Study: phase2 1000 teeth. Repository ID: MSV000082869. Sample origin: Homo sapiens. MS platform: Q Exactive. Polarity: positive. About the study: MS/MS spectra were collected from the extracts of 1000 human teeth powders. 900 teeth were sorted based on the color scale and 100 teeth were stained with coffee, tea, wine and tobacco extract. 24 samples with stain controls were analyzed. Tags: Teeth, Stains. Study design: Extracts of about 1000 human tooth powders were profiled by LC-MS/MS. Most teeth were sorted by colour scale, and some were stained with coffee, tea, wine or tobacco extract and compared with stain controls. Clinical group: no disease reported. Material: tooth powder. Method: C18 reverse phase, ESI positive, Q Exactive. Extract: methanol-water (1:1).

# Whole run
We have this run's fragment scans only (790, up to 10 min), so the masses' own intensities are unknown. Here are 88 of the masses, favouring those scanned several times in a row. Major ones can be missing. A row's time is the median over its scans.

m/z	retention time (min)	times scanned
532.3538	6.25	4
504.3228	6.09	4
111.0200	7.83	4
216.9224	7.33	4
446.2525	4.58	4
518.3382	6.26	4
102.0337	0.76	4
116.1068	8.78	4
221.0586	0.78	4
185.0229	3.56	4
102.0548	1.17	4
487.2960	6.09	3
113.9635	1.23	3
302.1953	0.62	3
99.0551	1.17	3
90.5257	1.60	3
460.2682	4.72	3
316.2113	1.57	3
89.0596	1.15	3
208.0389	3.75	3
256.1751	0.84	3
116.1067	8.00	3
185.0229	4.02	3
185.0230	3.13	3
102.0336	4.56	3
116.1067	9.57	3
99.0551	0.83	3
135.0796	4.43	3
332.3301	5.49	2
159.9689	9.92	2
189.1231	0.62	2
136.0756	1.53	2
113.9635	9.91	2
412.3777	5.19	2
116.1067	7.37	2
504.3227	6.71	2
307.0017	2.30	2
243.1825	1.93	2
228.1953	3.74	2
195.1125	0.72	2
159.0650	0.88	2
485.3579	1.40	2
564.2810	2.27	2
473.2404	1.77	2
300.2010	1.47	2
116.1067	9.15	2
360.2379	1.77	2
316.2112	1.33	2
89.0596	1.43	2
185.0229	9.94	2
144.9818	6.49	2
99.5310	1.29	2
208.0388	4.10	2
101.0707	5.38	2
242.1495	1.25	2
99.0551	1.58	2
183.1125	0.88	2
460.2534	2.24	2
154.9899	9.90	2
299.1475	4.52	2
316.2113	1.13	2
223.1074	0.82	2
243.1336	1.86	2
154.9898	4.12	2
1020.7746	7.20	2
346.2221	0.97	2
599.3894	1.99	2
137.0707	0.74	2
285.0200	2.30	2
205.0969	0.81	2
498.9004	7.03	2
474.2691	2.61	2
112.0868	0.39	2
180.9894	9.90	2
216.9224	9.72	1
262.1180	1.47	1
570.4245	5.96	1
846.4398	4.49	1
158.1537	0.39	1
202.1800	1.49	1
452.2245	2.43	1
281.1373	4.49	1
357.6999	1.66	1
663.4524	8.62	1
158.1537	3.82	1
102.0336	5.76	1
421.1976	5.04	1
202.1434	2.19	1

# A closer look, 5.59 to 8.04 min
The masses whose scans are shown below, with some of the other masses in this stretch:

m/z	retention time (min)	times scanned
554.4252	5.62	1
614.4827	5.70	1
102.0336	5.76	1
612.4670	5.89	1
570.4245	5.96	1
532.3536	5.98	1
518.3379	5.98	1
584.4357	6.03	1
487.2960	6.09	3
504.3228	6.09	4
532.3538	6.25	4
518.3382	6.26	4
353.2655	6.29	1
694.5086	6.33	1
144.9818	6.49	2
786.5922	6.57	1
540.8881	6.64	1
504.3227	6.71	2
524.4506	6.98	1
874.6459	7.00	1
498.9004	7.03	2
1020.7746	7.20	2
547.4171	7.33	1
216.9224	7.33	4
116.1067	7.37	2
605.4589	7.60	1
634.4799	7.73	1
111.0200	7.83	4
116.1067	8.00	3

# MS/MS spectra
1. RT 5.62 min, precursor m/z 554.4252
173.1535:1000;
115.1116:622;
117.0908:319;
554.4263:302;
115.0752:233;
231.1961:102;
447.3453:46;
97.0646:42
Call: Formula candidates: C28H60NO9+, score 0.59. Under C28H60NO9+: peaks explained: 231.1961 C13H27O3+, 173.1535 C10H21O2+, 117.0908 C6H13O2+, 115.1116 C7H15O+, 115.0752 C6H11O2+, 97.0646 C6H9O+. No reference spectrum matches.

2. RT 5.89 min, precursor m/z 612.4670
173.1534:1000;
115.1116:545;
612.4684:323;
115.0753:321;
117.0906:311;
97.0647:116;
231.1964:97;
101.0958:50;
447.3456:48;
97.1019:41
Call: Formula candidates: C31H66NO10+, score 0.84. Under C31H66NO10+: fragment formulas: 231.1964 C13H27O3+, 173.1534 C10H21O2+, 117.0906 C6H13O2+, 115.1116 C7H15O+, 115.0753 C6H11O2+, 101.0958 C6H13O+, 97.1019 C7H13+, 97.0647 C6H9O+. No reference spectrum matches.

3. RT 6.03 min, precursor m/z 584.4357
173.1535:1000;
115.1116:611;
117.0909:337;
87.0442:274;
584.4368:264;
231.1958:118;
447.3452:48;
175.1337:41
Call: By mass alone: 87.0442 C4H7O2+. Formula candidates: C29H62NO10+, score 0.48. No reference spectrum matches.

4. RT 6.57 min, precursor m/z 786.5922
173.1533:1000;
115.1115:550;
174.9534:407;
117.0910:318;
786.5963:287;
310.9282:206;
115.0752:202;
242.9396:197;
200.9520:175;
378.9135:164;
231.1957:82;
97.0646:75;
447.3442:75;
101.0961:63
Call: Ion formula probably C40H84NO13+. Estimated probability 0.65.
Fragment ions: 786.5963 = C40H84NO13+ (precursor); 231.1957 = C13H27O3+; 173.1533 = C10H21O2+; 117.0910 = C6H13O2+; 115.1115 = C7H15O+; 115.0752 = C6H11O2+; 101.0961 = C6H13O+; 97.0646 = C6H9O+

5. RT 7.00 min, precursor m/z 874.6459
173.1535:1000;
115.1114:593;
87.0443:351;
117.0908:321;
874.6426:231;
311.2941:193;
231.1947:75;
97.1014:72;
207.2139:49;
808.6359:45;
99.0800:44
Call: By mass alone: 97.1014 C7H13+, 87.0443 C4H7O2+. Formula: undetermined. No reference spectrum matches.

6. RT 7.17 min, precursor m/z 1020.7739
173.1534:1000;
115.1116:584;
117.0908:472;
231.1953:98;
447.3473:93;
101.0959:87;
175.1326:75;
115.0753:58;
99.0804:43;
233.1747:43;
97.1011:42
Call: Ion formula probably C52H110NO17+. Estimated probability 0.64.
Possible structures for C52H106O17 [M+NH4]+ (probability): CCCCOCC(C)OCC(C)OCC(C)OCC(C)OCC(C)OCC(C)OCC(C)OCC(C)OCC(C)OCC(C)OCC(C)OCC(C)OCC(C)OCC(C)OCC(C)OCC(C)O: 48%; other: 52%
Fragment ions: 447.3473 = C28H47O4+; 233.1747 = C12H25O4+; 231.1953 = C13H27O3+; 175.1326 = C9H19O3+; 173.1534 = C10H21O2+; 117.0908 = C6H13O2+; 115.1116 = C7H15O+; 115.0753 = C6H11O2+; 101.0959 = C6H13O+; 99.0804 = C6H11O+; 97.1011 = C7H13+

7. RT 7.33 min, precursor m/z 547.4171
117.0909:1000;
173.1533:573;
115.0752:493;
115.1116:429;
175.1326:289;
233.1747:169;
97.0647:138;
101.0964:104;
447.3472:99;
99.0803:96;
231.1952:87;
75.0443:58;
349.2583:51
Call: By mass alone: 101.0964 C6H13O+, 75.0443 C3H7O2+. Formula candidates: C30H59O8+, score 0.32. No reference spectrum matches.

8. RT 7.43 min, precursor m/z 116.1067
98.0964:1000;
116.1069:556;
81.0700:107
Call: The ion is C6H14NO+. Estimated probability 1.00.
Fragment ions: 116.1069 = C6H14NO+ (precursor); 98.0964 = C6H12N+; 81.0700 = C6H9+

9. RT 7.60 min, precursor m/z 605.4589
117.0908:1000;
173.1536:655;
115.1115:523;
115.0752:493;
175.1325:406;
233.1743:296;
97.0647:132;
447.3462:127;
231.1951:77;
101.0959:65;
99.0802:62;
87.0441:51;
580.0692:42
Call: Formula candidates: C37H65O4S+, score 0.76. If right, neutral C37H64O4S, [M+H]+. Under C37H65O4S+: peaks explained: 447.3462 C28H47O4+, 233.1743 C12H25O4+, 231.1951 C13H27O3+, 175.1325 C9H19O3+, 173.1536 C10H21O2+, 117.0908 C6H13O2+, 115.1115 C7H15O+, 115.0752 C6H11O2+, 101.0959 C6H13O+, 99.0802 C6H11O+, 97.0647 C6H9O+, 87.0441 C4H7O2+. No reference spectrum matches.

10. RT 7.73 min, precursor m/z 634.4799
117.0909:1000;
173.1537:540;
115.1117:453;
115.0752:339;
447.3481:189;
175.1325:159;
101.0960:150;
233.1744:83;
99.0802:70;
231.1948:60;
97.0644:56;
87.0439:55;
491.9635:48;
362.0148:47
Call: By mass alone: 87.0439 C4H7O2+. Formula candidates: C41H64NO4+, score 0.18. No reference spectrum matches.

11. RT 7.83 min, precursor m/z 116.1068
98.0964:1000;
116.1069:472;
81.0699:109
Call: The ion is C6H14NO+. Estimated probability 1.00.
Fragment ions: 116.1069 = C6H14NO+ (precursor); 98.0964 = C6H12N+; 81.0699 = C6H9+

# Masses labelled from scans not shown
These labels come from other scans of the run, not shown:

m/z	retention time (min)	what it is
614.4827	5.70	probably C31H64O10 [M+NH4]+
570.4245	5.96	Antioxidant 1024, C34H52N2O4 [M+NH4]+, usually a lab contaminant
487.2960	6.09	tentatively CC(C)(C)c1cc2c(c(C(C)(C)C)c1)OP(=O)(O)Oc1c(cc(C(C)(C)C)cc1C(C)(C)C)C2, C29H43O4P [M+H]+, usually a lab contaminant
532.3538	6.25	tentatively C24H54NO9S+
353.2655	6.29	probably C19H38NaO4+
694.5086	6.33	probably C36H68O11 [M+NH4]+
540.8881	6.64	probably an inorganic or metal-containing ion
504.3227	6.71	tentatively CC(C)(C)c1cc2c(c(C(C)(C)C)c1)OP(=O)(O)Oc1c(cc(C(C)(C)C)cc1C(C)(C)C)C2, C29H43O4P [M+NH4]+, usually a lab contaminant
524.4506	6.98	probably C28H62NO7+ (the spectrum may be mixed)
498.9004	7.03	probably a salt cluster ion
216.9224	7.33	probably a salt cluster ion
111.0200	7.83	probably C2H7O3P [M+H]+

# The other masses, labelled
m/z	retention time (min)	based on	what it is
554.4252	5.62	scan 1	unlabelled
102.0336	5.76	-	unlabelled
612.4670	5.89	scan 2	unlabelled
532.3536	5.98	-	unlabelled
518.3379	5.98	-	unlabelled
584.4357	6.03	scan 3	unlabelled
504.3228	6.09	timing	probably [M+NH4]+ of the molecule that gives 487.2960 (C29H43O4P), usually a lab contaminant
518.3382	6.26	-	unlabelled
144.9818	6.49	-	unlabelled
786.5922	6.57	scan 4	tentatively C40H84NO13+
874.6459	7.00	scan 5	unlabelled
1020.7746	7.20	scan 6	tentatively C52H110NO17+
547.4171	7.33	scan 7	unlabelled
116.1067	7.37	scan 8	C6H14NO+
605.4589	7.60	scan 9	unlabelled
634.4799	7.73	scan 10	unlabelled
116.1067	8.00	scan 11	C6H14NO+

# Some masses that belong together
- At 6.09 min, 2 masses probably come from one molecule, tentatively CC(C)(C)c1cc2c(c(C(C)(C)C)c1)OP(=O)(O)Oc1c(cc(C(C)(C)C)cc1C(C)(C)C)C2 (C29H43O4P), usually a lab contaminant: 487.2960 [M+H]+ and 504.3228 [M+NH4]+.